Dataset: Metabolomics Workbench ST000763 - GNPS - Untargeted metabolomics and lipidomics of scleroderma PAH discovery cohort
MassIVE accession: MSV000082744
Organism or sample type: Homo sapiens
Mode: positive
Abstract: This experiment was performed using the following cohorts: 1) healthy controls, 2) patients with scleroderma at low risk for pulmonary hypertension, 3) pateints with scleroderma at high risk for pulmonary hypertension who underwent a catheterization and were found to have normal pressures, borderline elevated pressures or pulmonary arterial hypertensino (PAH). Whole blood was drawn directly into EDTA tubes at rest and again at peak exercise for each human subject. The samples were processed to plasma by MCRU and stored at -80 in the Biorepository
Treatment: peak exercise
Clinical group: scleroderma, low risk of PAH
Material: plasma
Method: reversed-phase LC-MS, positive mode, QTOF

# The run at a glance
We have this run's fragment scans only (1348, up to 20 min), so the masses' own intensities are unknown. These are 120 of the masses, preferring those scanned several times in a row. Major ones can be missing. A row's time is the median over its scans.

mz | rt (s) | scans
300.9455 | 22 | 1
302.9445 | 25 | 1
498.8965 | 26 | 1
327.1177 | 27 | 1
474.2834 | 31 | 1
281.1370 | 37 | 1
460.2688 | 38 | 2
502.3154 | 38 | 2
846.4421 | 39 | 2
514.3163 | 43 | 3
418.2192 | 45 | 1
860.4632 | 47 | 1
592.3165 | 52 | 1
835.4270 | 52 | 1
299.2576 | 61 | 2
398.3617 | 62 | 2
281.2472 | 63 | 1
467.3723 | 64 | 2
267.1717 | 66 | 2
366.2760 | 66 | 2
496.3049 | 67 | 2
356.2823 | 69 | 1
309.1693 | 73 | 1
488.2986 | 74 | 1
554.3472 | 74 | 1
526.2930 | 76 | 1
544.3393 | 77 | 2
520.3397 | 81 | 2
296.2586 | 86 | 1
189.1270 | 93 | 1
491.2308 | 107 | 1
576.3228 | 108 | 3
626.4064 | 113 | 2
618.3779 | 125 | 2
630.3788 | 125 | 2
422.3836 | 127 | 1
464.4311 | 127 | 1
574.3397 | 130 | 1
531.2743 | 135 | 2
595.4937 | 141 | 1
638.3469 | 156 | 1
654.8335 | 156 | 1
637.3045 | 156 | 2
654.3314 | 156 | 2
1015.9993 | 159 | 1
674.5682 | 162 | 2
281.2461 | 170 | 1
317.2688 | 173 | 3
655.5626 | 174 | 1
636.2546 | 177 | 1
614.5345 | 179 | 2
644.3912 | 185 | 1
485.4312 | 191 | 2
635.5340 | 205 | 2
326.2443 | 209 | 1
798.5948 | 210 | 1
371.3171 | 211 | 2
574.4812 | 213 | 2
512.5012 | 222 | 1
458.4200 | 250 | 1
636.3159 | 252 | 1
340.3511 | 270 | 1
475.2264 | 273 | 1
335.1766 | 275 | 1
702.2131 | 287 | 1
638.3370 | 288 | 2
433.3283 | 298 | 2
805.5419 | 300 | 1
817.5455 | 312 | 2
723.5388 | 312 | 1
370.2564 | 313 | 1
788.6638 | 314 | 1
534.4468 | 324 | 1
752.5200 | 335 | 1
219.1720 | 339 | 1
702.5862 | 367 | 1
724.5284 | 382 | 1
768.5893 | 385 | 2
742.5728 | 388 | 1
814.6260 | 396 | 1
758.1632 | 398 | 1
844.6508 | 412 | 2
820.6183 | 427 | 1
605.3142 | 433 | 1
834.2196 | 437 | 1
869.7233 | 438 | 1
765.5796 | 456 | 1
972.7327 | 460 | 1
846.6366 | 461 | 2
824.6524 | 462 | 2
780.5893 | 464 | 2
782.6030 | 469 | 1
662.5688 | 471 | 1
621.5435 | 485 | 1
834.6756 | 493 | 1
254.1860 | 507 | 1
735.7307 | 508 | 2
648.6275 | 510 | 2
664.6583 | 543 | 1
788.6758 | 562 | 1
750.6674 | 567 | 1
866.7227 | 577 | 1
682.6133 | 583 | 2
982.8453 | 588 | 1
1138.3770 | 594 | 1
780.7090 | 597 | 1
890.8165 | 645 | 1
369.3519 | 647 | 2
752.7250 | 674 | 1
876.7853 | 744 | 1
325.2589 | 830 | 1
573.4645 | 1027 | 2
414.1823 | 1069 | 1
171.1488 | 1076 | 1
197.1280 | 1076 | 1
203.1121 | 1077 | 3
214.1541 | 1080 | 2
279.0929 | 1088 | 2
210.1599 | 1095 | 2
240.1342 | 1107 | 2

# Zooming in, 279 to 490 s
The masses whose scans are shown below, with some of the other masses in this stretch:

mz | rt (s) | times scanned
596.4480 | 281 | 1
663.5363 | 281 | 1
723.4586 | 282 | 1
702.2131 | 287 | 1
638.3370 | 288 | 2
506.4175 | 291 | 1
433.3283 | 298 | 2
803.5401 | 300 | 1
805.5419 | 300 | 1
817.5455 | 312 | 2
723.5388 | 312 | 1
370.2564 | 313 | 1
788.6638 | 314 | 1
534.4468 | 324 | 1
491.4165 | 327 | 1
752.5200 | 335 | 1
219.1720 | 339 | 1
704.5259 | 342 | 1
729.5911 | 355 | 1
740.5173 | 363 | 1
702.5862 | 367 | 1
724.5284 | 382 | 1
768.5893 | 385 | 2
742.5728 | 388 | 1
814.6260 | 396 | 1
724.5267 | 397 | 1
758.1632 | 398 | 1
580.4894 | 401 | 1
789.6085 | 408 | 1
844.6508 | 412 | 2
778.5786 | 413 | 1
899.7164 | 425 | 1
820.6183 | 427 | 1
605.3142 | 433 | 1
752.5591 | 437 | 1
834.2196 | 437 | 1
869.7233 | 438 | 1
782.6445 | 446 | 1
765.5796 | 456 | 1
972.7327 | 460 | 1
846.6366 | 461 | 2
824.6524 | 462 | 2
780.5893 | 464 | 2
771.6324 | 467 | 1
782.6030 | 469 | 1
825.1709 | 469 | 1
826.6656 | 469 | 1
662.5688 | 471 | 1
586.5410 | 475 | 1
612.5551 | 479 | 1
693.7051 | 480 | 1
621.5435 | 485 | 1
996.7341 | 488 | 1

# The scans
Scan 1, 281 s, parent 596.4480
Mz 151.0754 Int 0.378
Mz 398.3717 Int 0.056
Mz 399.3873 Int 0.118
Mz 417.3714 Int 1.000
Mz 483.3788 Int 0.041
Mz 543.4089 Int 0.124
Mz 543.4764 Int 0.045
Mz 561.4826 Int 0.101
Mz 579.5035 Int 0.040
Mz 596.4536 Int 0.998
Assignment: C34H62NO7+; most likely C34H58O7 as [M+NH4]+. No structure assigned. Class: Prenol lipids.
Fragment ions: 151.0754 C9H11O2+ | 399.3873 C28H49N+• | 417.3714 C28H49O2+ | 596.4536 C34H62NO7+ (precursor)
Candidates for C34H58O7 [M+NH4]+, with the chance of each: Cc1c(OC2OC(CO)C(O)C(O)C2O)cc2c(c1C)OC(C)(CCCC(C)CCCC(C)CCCC(C)C)CC2 (in silico): 0.08 | Cc1c(C)c2c(c(C3OC(CO)C(O)C(O)C3O)c1O)CCC(C)(CCCC(C)CCCC(C)CCCC(C)C)O2: 0.05 | none of these: 0.87

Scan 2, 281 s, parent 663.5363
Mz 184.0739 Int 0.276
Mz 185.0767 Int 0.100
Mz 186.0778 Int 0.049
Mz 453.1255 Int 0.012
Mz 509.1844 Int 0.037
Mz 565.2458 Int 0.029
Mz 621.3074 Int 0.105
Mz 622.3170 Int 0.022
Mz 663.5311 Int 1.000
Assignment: Best ion formula, uncertain: C36H74N2O6P+. The selected precursor is its M+2 isotope peak.

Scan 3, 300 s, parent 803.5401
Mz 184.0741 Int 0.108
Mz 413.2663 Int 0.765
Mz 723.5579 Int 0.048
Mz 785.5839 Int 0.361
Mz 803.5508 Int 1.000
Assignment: Best ion formula, uncertain: C48H76NaO8+.
Fragment ions: 413.2663 C24H38NaO4+ | 803.5508 C48H76NaO8+ (precursor)

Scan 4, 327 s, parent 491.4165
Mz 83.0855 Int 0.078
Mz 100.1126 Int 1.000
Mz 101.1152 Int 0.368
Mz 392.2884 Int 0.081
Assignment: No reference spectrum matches. No confident formula. Low-mass fragments fit 100.1126 C6H14N+, 83.0855 C6H11+.

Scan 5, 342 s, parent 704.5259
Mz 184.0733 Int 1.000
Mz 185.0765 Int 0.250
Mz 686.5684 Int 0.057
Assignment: Level 3: PC 30:1 | C38H74NO8P | [M+H]+.
Fragment ions: 184.0733 C5H15NO4P+

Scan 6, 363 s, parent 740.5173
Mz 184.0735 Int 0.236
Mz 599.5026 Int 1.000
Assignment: Best ion formula, uncertain: C39H76NNaO8P+.
Fragment ions: 599.5026 C37H68NaO4+

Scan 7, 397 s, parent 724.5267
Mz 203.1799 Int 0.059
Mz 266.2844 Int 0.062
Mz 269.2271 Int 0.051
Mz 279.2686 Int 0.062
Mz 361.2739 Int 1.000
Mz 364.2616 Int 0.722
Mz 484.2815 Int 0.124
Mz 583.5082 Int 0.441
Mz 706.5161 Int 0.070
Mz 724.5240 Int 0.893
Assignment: Lipid PE O-36:5 (C41H74NO7P, [M+H]+), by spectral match. Class: ether phosphatidylethanolamine.
Fragment ions: 203.1799 C15H23+ | 266.2844 C18H36N+ | 269.2271 C20H29+ | 279.2686 C19H35O+ | 361.2739 C23H37O3+ | 364.2616 C18H39NO4P+ | 484.2815 C25H43NO6P+ | 583.5082 C39H67O3+ | 706.5161 C41H73NO6P+ loss of H2O | 724.5240 C41H75NO7P+ (precursor)

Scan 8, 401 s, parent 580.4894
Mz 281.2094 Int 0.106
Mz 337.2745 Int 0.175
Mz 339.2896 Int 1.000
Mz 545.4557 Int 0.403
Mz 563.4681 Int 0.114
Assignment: Best ion formula, uncertain: C35H66NO5+.
Fragment ions: 337.2745 C21H37O3+ | 339.2896 C21H39O3+ | 545.4557 C35H61O4+ loss of H2O + NH3 | 563.4681 C35H63O5+ loss of NH3

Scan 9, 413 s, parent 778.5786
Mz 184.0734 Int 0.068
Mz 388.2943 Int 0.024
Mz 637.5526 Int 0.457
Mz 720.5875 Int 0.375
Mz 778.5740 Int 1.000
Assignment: Ion formula C45H81NO7P+; adduct and structure open.

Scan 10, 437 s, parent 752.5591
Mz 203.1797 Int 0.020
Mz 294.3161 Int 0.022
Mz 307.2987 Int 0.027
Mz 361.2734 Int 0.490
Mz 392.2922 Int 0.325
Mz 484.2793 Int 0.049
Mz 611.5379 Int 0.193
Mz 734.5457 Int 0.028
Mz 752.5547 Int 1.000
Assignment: Lipid PE O-38:5 (C43H78NO7P, [M+H]+), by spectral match. (ether phosphatidylethanolamine).
Fragment ions: 203.1797 C15H23+ | 294.3161 C20H40N+ | 307.2987 C21H39O+ | 361.2734 C23H37O3+ | 392.2922 C20H43NO4P+ | 734.5457 C43H77NO6P+ loss of H2O | 752.5547 C43H79NO7P+ (precursor)

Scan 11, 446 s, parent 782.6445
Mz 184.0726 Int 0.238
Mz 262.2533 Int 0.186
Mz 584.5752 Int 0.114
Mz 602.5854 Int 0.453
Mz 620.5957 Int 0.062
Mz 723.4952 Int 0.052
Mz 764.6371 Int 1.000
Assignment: C46H88NO8+; most likely C46H87NO8 as [M+H]+. No structure assigned. Class: Sphingolipids.
Fragment ions: 262.2533 C18H32N+ | 602.5854 C40H76NO2+ | 620.5957 C40H78NO3+ | 764.6371 C46H86NO7+ loss of H2O

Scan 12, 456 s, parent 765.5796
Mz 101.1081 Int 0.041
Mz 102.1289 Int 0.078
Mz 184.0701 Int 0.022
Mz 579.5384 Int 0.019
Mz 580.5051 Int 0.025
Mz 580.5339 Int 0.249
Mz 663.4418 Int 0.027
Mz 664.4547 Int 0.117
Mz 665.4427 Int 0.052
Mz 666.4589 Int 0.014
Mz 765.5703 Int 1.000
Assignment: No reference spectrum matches. No confident formula. Low-mass fragments fit 102.1289 C6H16N+, 101.1081 C5H13N2+.

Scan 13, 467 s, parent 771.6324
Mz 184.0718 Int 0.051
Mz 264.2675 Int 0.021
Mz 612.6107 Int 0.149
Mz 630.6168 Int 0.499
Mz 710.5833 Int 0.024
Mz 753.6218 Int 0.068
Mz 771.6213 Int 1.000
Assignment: Ion formula C44H88N2O6P+; adduct and structure open. Class: Organic phosphoric acids and derivatives.
Fragment ions: 612.6107 C42H78NO+ | 630.6168 C42H80NO2+ | 710.5833 C42H81NO5P+ loss of C2H7NO

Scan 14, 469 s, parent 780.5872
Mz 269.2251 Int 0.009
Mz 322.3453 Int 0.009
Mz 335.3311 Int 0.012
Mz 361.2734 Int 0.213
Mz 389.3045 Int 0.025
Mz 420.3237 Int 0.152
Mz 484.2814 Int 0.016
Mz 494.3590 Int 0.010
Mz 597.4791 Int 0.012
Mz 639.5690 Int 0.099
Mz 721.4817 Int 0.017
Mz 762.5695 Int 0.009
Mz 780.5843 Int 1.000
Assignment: Level 3: C45H82NO7P | [M+H]+ | PE O-40:5 or isomer. Compound class: ether phosphatidylethanolamine.
Fragment ions: 335.3311 C23H43O+ | 361.2734 C23H37O3+ | 420.3237 C22H47NO4P+ | 484.2814 C25H43NO6P+ | 494.3590 C25H53NO6P+ | 639.5690 C43H75O3+ | 780.5843 C45H83NO7P+ (precursor)

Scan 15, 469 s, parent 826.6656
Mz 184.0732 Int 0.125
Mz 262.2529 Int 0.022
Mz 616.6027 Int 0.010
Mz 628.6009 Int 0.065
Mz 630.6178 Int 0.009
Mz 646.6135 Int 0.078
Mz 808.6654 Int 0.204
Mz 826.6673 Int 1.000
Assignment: Lipid: PC O-40:3 (C48H92NO7P, [M+H]+).
Fragment ions: 184.0732 C5H15NO4P+ | 262.2529 C18H32N+ | 616.6027 C41H78NO2+ | 630.6178 C42H80NO2+ | 646.6135 C42H80NO3+ | 826.6673 C48H93NO7P+ (precursor)

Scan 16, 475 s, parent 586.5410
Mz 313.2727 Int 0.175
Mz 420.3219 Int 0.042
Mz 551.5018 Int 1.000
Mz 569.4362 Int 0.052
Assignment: Best ion formula, uncertain: C35H72NO5+.
Fragment ions: 313.2727 C19H37O3+ | 551.5018 C35H67O4+ loss of H2O + NH3

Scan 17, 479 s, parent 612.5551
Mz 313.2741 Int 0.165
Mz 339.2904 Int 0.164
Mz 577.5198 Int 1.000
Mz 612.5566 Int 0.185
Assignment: C37H74NO5+; most likely C37H70O5 as [M+NH4]+. No structure assigned. Class: Glycerolipids.
Fragment ions: 313.2741 C19H37O3+ | 339.2904 C21H39O3+ | 577.5198 C37H69O4+ loss of H2O + NH3 | 612.5566 C37H74NO5+ (precursor)

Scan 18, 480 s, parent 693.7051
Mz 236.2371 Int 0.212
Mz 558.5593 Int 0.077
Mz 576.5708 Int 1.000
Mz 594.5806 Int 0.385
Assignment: Reads as inorganic or metal-containing ion.

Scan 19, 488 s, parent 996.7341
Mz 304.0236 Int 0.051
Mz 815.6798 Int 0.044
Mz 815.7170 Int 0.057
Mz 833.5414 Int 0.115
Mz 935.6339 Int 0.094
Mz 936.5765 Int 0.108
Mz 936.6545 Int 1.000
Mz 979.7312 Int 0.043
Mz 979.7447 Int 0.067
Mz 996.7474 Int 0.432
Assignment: Lipid Hex2Cer 42:1;O2 (C54H103NO13, [M+Na]+); chains and positions are not fixed. This ion alone may not settle the call.
Fragment ions: 815.7170 C52H95O6+

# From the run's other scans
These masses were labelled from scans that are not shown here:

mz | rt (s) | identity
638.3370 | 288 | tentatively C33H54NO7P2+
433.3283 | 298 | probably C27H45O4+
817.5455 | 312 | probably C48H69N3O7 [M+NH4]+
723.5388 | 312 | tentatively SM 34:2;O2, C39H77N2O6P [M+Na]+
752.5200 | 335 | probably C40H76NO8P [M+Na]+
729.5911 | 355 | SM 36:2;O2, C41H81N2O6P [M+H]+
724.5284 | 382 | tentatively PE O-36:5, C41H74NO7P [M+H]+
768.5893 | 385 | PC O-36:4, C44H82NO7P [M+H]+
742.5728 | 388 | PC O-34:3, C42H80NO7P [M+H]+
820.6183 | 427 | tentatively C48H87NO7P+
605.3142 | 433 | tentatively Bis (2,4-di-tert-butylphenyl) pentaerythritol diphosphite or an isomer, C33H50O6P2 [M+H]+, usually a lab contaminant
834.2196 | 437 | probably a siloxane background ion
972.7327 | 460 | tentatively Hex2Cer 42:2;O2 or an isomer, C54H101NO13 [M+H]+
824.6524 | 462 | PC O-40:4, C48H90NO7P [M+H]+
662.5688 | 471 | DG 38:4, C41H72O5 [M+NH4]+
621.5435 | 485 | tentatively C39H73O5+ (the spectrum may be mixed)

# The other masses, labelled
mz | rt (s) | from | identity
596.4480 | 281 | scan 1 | probably C34H58O7 [M+NH4]+
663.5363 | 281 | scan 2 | perhaps an isotope peak of C36H74N2O6P+
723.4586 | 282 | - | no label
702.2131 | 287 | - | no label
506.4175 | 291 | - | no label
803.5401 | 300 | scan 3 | tentatively C48H76NaO8+
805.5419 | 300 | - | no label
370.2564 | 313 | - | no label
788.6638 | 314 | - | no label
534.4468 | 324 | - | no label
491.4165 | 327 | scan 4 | no label
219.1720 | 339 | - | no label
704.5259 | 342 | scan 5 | PC 30:1, C38H74NO8P [M+H]+
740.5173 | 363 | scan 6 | tentatively C39H76NNaO8P+
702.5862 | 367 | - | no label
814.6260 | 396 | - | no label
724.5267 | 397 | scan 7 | putatively PE O-36:5, C41H74NO7P [M+H]+
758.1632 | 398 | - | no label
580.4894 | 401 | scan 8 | tentatively C35H66NO5+
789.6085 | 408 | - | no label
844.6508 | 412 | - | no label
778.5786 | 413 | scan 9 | probably C45H81NO7P+
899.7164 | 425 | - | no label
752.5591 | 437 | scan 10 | putatively PE O-38:5, C43H78NO7P [M+H]+
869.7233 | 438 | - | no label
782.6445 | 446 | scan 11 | probably C46H87NO8 [M+H]+
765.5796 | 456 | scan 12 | no label
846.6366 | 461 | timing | probably [M+Na]+ of the molecule that gives 824.6524 (PC O-40:4)
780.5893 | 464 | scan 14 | tentatively PE O-40:5 or an isomer, C45H82NO7P [M+H]+
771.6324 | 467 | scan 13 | C44H88N2O6P+
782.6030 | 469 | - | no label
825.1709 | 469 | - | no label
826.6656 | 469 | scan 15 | PC O-40:3, C48H92NO7P [M+H]+
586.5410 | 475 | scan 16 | tentatively C35H72NO5+
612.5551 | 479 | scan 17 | probably C37H70O5 [M+NH4]+
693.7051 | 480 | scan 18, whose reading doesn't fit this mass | no label
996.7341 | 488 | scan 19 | likely Hex2Cer 42:1;O2, C54H103NO13 [M+Na]+

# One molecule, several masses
- At 462 s, 2 masses probably come from one molecule, PC O-40:4 (C48H90NO7P): 824.6524 [M+H]+ and 846.6366 [M+Na]+.